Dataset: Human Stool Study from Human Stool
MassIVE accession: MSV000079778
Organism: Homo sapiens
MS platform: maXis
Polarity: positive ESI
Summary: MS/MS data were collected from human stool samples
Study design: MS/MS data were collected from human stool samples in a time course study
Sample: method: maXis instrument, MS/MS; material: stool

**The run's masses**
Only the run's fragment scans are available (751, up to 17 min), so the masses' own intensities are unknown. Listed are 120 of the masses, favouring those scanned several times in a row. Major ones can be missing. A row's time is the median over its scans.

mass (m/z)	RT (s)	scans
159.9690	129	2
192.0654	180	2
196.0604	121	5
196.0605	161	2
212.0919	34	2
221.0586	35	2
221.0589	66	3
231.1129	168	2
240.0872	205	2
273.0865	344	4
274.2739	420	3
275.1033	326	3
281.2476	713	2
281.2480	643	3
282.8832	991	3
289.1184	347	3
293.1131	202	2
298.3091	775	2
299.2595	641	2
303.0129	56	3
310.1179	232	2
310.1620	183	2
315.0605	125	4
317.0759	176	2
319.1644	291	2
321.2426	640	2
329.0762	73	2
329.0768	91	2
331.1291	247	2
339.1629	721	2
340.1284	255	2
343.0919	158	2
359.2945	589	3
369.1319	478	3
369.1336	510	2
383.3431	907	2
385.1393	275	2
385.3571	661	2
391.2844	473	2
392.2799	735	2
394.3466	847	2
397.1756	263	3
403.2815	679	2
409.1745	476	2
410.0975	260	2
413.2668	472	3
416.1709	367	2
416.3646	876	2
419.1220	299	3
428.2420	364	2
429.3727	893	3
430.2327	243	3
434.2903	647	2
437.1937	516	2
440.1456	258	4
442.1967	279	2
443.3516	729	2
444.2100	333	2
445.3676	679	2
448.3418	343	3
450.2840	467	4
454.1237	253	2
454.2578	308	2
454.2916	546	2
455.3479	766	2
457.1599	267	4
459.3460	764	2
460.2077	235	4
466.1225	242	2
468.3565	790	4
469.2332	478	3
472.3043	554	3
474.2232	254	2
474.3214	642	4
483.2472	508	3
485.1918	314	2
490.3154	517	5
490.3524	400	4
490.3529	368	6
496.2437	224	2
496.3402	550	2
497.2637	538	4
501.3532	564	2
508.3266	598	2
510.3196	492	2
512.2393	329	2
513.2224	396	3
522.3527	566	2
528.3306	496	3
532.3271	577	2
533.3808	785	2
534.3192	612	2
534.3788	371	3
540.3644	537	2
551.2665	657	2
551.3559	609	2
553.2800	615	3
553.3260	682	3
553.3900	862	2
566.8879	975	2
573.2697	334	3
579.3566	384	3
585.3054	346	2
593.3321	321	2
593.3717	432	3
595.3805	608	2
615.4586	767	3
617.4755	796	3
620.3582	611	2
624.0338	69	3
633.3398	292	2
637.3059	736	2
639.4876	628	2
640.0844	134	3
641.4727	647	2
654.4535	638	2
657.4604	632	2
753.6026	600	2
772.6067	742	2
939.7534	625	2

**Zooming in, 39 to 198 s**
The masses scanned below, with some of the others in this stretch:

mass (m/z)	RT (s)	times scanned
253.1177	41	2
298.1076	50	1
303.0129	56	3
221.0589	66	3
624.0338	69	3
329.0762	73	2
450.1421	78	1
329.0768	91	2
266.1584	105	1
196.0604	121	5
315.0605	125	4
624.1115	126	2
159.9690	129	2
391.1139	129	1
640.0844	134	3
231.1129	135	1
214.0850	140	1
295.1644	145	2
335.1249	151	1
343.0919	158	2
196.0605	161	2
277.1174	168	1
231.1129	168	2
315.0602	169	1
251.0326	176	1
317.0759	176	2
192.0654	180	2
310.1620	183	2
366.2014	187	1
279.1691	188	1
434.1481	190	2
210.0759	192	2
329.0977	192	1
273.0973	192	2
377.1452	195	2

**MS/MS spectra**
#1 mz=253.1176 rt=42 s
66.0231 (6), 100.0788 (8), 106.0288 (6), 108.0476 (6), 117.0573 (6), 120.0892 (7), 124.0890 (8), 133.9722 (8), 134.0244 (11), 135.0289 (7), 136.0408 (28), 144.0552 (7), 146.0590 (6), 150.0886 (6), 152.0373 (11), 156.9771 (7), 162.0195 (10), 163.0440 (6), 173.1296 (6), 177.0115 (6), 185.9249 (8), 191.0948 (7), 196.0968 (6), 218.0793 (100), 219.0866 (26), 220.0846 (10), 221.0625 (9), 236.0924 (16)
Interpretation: Best ion formula, uncertain: C12H17N2O4+.
Peaks: 236.0924 C12H14NO4+ (loss of NH3); 218.0793 C12H12NO3+ (loss of H2O + NH3); 196.0968 C10H14NO3+ (loss of C2H3NO); 146.0590 C9H8NO+; 136.0408 C7H6NO2+; 134.0244 C7H4NO2+; 106.0288 C6H4NO+

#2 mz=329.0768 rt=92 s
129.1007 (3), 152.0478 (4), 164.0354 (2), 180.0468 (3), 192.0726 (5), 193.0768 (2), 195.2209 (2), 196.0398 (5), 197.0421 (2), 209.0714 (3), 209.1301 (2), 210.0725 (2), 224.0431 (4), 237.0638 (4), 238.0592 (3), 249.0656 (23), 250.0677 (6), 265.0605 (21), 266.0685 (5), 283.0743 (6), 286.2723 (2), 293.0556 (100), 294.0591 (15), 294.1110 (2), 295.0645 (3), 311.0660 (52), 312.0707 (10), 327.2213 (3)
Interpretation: Likely formula C16H12N2O6 ([M+H]+, ion C16H13N2O6+).
Ranked candidates for C16H12N2O6 [M+H]+: Actinocin, Cc1c2oc3c(C)ccc(C(=O)O)c3nc-2c(C(=O)O)c(N)c1=O: 0.11; other: 0.89
Peaks: 311.0660 C16H11N2O5+ (loss of H2O); 293.0556 C16H9N2O4+ (loss of 2 H2O); 283.0743 C15H11N2O4+ (loss of CH2O2); 265.0605 C15H9N2O3+ (loss of CH2O2 + H2O); 249.0656 C15H9N2O2+ (loss of CH4O4)

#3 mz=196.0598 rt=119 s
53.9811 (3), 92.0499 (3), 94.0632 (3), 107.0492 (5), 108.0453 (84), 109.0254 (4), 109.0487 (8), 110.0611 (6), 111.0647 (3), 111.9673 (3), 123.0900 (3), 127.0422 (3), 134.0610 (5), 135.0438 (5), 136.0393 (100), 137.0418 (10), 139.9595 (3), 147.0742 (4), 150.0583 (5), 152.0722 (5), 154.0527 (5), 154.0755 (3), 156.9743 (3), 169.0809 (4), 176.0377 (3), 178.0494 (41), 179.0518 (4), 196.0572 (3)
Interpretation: Tentative: N-Acetyl Mesalazine (C9H9NO4, [M+H]+), C(C)(=O)Nc1ccc(O)c(C(=O)O)c1, or a close isomer.
Peaks: 178.0494 C9H8NO3+ (loss of H2O); 152.0722 C8H10NO2+ (loss of CO2); 136.0393 C7H6NO2+ (loss of C2H4O2); 110.0611 C6H8NO+ (loss of C3H2O3); 108.0453 C6H6NO+ (loss of C3H4O3)

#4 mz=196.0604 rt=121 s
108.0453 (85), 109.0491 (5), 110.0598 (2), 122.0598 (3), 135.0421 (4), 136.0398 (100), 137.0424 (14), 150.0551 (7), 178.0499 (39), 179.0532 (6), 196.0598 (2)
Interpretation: Tentative: N-Acetyl Mesalazine (C9H9NO4, [M+H]+), CC(=O)Nc1ccc(O)c(C(=O)O)c1, or a close isomer. Class: Benzene and substituted derivatives.
Peaks: 196.0598 C9H10NO4+ precursor; 178.0499 C9H8NO3+ (loss of H2O); 150.0551 C8H8NO2+ (loss of CH2O2); 136.0398 C7H6NO2+ (loss of C2H4O2); 110.0598 C6H8NO+ (loss of C3H2O3); 108.0453 C6H6NO+ (loss of C3H4O3)

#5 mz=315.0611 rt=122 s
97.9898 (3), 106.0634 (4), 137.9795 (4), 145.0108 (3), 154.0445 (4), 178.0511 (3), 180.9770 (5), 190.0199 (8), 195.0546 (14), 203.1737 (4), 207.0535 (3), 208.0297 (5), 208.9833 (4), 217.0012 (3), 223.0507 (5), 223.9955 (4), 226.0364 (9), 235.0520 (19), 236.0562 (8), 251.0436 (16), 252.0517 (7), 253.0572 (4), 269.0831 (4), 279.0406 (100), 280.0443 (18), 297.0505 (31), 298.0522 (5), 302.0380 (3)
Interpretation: Likely formula C15H10N2O6 ([M+H]+, ion C15H11N2O6+).
Peaks: 297.0505 C15H9N2O5+ (loss of H2O); 226.0364 C9H8NO6+ (loss of C6H3N); 223.0507 C13H7N2O2+ (loss of C2H4O4); 195.0546 C12H7N2O+

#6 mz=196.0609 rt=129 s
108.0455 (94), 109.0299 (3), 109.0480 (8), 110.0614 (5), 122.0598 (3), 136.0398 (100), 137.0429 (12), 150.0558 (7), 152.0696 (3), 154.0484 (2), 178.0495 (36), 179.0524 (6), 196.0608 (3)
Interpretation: Level 3: C9H9NO4 | [M+H]+ | N-Acetyl Mesalazine or isomer | c1cc(O)c(C(=O)O)cc1NC(C)=O. Compound class: Benzenoids / Benzene and substituted derivatives.
Peaks: 196.0608 C9H10NO4+ precursor; 178.0495 C9H8NO3+ (loss of H2O); 154.0484 C7H8NO3+ (loss of C2H2O); 152.0696 C8H10NO2+ (loss of CO2); 150.0558 C8H8NO2+ (loss of CH2O2); 136.0398 C7H6NO2+ (loss of C2H4O2); 110.0614 C6H8NO+ (loss of C3H2O3); 108.0455 C6H6NO+ (loss of C3H4O3)

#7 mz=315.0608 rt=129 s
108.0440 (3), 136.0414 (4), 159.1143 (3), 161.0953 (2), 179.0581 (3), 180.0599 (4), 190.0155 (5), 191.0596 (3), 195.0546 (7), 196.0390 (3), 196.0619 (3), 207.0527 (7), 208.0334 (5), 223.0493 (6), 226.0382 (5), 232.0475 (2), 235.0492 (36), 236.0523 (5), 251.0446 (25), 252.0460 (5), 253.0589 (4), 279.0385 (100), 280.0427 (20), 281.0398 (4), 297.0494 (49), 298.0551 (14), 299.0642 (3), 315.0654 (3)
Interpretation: Likely formula C15H10N2O6 ([M+H]+, ion C15H11N2O6+).
Peaks: 315.0654 C15H11N2O6+ precursor; 297.0494 C15H9N2O5+ (loss of H2O); 223.0493 C13H7N2O2+ (loss of C2H4O4); 195.0546 C12H7N2O+; 136.0414 C7H6NO2+

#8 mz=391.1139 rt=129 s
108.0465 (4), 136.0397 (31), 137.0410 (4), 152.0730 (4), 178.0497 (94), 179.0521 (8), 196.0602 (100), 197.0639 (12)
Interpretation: Composition C18H19N2O8+; not identified further. Class: Benzene and substituted derivatives.
Peaks: 196.0602 C9H10NO4+; 178.0497 C9H8NO3+; 136.0397 C7H6NO2+

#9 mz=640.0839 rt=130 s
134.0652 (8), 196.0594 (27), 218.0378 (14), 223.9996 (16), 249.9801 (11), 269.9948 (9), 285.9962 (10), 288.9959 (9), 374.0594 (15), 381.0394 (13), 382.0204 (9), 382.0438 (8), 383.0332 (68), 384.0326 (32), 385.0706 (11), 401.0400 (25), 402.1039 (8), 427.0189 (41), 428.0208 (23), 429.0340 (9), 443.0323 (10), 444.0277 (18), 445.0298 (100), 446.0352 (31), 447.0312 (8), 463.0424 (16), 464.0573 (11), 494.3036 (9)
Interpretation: Neutral losses: C6H8O6 to 464.0573. Ranked ion formulas (unconfirmed): C18H26NO24+ 0.09.

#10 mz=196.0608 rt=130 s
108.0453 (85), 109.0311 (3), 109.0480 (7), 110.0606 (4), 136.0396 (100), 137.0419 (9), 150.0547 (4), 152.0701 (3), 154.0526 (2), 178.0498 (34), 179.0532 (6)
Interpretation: Formula C9H9NO4, ion [M+H]+. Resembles N-Acetyl Mesalazine (CC(=O)Nc1ccc(O)c(C(=O)O)c1) but not peak for peak; possibly an isomer.
Peaks: 178.0498 C9H8NO3+ (loss of H2O); 152.0701 C8H10NO2+ (loss of CO2); 150.0547 C8H8NO2+ (loss of CH2O2); 136.0396 C7H6NO2+ (loss of C2H4O2); 110.0606 C6H8NO+ (loss of C3H2O3); 108.0453 C6H6NO+ (loss of C3H4O3)

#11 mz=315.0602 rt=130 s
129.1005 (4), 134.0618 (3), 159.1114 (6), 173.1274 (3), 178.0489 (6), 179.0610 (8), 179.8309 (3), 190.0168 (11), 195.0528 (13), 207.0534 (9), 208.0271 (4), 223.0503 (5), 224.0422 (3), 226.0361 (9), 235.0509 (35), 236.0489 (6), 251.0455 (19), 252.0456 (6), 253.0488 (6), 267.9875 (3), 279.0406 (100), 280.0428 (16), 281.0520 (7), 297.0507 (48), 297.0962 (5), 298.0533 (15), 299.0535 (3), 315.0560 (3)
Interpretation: Likely formula C15H10N2O6 ([M+H]+, ion C15H11N2O6+).
Peaks: 297.0507 C15H9N2O5+ (loss of H2O); 226.0361 C9H8NO6+ (loss of C6H3N); 223.0503 C13H7N2O2+ (loss of C2H4O4); 179.0610 C12H7N2+; 178.0489 C9H8NO3+

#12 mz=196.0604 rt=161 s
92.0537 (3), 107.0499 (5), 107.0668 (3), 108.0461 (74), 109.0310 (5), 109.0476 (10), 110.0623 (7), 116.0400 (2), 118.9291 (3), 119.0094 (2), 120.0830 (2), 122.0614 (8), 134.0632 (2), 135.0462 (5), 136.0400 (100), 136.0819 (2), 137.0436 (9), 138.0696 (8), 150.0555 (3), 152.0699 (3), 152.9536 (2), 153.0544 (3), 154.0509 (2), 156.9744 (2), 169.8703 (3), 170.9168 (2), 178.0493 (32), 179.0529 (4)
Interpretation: Formula C9H9NO4, ion [M+H]+. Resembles N-Acetyl Mesalazine (c1c(NC(C)=O)ccc(O)c1C(=O)O) but not peak for peak; possibly an isomer. Class: Benzenoids / Benzene and substituted derivatives.
Peaks: 178.0493 C9H8NO3+ (loss of H2O); 154.0509 C7H8NO3+ (loss of C2H2O); 152.0699 C8H10NO2+ (loss of CO2); 150.0555 C8H8NO2+ (loss of CH2O2); 136.0400 C7H6NO2+ (loss of C2H4O2); 108.0461 C6H6NO+ (loss of C3H4O3)

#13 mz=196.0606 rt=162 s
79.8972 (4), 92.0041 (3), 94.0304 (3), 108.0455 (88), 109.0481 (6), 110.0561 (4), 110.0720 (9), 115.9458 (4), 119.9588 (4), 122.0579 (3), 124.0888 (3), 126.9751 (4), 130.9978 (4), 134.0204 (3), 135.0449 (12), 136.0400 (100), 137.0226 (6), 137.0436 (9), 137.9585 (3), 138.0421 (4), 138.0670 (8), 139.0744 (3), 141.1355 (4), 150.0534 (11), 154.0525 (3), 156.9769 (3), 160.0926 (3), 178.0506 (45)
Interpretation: Level 3: C9H9NO4 | [M+H]+ | N-Acetyl Mesalazine or isomer | CC(=O)Nc1ccc(O)c(C(=O)O)c1.
Peaks: 178.0506 C9H8NO3+ (loss of H2O); 150.0534 C8H8NO2+ (loss of CH2O2); 136.0400 C7H6NO2+ (loss of C2H4O2); 108.0455 C6H6NO+ (loss of C3H4O3)

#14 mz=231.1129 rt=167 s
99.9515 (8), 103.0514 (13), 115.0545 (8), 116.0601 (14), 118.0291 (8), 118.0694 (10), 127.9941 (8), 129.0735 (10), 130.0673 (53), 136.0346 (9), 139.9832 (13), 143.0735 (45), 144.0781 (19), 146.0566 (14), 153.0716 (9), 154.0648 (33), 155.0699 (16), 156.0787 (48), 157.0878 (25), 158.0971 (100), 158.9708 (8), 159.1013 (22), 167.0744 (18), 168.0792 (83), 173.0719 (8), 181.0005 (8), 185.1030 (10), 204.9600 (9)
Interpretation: C13H14N2O2, [M+H]+: Tetrahydroharman-3-carboxylic acid or an isomer (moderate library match). CC1NC(C(=O)O)Cc2c1[nH]c1ccccc21. (Alkaloids and derivatives > Harmala alkaloids).
Peaks: 168.0792 C12H10N+ (loss of CH5NO2); 158.0971 C11H12N+ (loss of C2H3NO2); 154.0648 C11H8N+ (loss of C2H7NO2); 130.0673 C9H8N+; 115.0545 C9H7+

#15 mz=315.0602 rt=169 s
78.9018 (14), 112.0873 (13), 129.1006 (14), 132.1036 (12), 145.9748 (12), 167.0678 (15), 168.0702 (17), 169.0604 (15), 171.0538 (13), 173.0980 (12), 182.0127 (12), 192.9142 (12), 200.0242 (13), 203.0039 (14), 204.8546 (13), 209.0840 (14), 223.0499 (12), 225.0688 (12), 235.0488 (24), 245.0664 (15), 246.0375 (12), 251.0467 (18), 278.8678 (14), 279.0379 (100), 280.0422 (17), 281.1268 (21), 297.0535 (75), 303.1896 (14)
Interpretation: Best ion formula, uncertain: C15H11N2O6+.
Peaks: 297.0535 C15H9N2O5+ (loss of H2O); 246.0375 C12H8NO5+ (loss of C3H3NO); 225.0688 C13H9N2O2+ (loss of C2H2O4); 223.0499 C13H7N2O2+ (loss of C2H4O4); 171.0538 C10H7N2O+

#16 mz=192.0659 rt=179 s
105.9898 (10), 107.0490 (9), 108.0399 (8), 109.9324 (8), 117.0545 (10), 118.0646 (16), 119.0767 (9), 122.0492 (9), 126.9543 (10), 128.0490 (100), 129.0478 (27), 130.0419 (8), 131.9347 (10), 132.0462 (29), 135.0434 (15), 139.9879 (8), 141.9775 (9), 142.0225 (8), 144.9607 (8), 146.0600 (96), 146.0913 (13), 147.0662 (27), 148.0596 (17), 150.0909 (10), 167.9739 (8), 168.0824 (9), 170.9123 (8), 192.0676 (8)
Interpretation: Likely formula C10H9NO3 ([M+H]+, ion C10H10NO3+).
Ranked candidates for C10H9NO3 [M+H]+: (2-oxo-2,3-dihydro-1H-indol-3-yl)acetic acid, O=C(O)CC1C(O)=Nc2ccccc21: 0.10; other: 0.90
Peaks: 192.0676 C10H10NO3+ precursor; 146.0600 C9H8NO+ (loss of CH2O2); 135.0434 C8H7O2+ (loss of C2H3NO); 132.0462 C8H6NO+ (loss of C2H4O2); 128.0490 C9H6N+ (loss of CH2O2 + H2O); 118.0646 C8H8N+ (loss of C2H2O3); 107.0490 C7H7O+ (loss of C3H3NO2)

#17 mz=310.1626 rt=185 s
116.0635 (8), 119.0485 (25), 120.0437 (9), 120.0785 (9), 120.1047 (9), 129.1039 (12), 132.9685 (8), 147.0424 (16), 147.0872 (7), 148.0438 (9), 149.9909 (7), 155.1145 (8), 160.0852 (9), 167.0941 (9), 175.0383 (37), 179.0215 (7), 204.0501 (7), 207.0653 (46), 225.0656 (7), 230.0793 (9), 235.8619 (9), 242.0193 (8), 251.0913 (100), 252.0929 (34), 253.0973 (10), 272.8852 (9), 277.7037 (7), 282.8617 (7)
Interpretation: Composition C16H24NO5+; not identified further. Class: Cinnamic acids and derivatives.
Peaks: 251.0913 C13H15O5+ (loss of C3H9N); 230.0793 C13H12NO3+; 207.0653 C11H11O4+; 120.0437 C7H6NO+; 119.0485 C8H7O+

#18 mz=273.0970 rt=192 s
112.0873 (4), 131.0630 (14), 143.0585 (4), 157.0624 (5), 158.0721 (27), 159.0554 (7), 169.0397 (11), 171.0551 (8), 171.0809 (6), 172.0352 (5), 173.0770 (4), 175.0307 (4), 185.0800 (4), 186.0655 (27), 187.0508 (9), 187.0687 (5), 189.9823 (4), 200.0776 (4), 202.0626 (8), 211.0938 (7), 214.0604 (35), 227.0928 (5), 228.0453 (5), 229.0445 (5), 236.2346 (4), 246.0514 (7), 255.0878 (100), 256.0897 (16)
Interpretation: Likely formula C13H12N4O3 ([M+H]+, ion C13H13N4O3+).
Peaks: 255.0878 C13H11N4O2+ (loss of H2O); 227.0928 C12H11N4O+ (loss of CH2O2); 214.0604 C11H8N3O2+ (loss of C2H5NO); 202.0626 C10H8N3O2+ (loss of C3H5NO); 187.0508 C10H7N2O2+ (loss of C3H6N2O); 186.0655 C10H8N3O+ (loss of C3H5NO2); 171.0551 C10H7N2O+; 159.0554 C9H7N2O+; 158.0721 C9H8N3+; 157.0624 C6H9N2O3+

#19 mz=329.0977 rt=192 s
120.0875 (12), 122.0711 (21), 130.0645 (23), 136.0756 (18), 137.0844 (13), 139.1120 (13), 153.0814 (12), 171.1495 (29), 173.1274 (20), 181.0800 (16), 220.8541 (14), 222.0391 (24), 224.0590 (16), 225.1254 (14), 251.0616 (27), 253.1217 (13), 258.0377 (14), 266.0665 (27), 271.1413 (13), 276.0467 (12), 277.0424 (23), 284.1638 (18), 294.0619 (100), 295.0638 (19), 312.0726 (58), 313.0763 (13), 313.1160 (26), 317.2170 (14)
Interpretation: Neutral losses: NH3 to 312.0726, H2O + NH3 to 294.0619. Ranked ion formulas (unconfirmed): C14H21N2O3S2+ 0.40; C17H17N2O3S+ 0.11.

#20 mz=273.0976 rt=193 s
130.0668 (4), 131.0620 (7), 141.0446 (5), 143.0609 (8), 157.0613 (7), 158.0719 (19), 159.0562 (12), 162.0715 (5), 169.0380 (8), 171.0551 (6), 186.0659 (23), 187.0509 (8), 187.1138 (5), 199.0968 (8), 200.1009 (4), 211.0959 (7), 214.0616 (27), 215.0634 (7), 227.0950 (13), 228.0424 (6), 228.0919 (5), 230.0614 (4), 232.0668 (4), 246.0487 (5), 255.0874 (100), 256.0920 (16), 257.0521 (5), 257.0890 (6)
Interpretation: Likely formula C13H12N4O3 ([M+H]+, ion C13H13N4O3+).
Peaks: 255.0874 C13H11N4O2+ (loss of H2O); 228.0424 C11H6N3O3+ (loss of C2H7N); 227.0950 C12H11N4O+ (loss of CH2O2); 214.0616 C11H8N3O2+ (loss of C2H5NO); 199.0968 C11H11N4+ (loss of C2H2O3); 187.0509 C10H7N2O2+ (loss of C3H6N2O); 186.0659 C10H8N3O+ (loss of C3H5NO2); 171.0551 C10H7N2O+; 159.0562 C9H7N2O+; 158.0719 C9H8N3+; 157.0613 C6H9N2O3+; 143.0609 C9H7N2+; 141.0446 C9H5N2+; 131.0620 C8H7N2+

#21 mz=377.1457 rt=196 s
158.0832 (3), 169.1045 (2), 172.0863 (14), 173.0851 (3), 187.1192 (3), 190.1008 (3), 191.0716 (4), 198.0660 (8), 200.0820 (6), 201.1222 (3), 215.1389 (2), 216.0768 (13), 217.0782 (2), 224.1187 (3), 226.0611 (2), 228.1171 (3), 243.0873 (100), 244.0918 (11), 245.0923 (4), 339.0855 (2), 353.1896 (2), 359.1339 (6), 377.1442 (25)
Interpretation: [M+H]+ of C17H20N4O6: Riboflavin, Cc1cc2nc3c(=O)[nH]c(=O)nc-3n(CC(O)C(O)C(O)CO)c2cc1C. Class: Pteridines and derivatives.
Ranked candidates for C17H20N4O6 [M+H]+: Riboflavin, Cc1cc2nc3c(=O)[nH]c(=O)nc-3n(CC(O)C(O)C(O)CO)c2cc1C: 0.91; other: 0.09
Peaks: 377.1442 C17H21N4O6+ precursor; 359.1339 C17H19N4O5+ (loss of H2O); 216.0768 C11H10N3O2+; 200.0820 C11H10N3O+; 198.0660 C11H8N3O+; 191.0716 C11H11O3+; 172.0863 C10H10N3+

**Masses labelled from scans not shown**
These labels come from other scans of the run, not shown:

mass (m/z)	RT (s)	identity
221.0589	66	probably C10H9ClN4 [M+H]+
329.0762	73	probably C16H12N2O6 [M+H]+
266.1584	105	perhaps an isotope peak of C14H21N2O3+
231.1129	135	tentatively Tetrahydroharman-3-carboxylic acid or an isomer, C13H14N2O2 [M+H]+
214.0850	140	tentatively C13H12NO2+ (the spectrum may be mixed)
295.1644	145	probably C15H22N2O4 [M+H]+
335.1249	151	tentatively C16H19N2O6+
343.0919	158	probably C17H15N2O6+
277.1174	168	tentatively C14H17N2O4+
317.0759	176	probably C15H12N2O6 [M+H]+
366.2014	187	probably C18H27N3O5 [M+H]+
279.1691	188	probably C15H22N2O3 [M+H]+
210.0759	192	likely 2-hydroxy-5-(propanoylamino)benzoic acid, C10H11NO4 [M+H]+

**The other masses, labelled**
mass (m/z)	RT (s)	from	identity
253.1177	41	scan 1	tentatively C12H17N2O4+
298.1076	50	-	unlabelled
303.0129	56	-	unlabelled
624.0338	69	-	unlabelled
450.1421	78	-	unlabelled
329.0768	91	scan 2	probably C16H12N2O6 [M+H]+
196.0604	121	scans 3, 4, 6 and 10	tentatively N-Acetyl Mesalazine or an isomer, C9H9NO4 [M+H]+
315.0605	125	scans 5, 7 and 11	probably C15H10N2O6 [M+H]+
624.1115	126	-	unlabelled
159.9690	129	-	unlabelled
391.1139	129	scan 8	C18H19N2O8+
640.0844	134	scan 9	unlabelled
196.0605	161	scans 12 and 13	tentatively N-Acetyl Mesalazine or an isomer, C9H9NO4 [M+H]+
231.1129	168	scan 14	tentatively Tetrahydroharman-3-carboxylic acid or an isomer, C13H14N2O2 [M+H]+
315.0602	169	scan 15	tentatively C15H11N2O6+
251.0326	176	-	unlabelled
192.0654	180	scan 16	probably C10H9NO3 [M+H]+
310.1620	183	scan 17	C16H24NO5+
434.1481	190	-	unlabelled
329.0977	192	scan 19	unlabelled
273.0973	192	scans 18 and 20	probably C13H12N4O3 [M+H]+
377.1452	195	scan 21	Riboflavin, C17H20N4O6 [M+H]+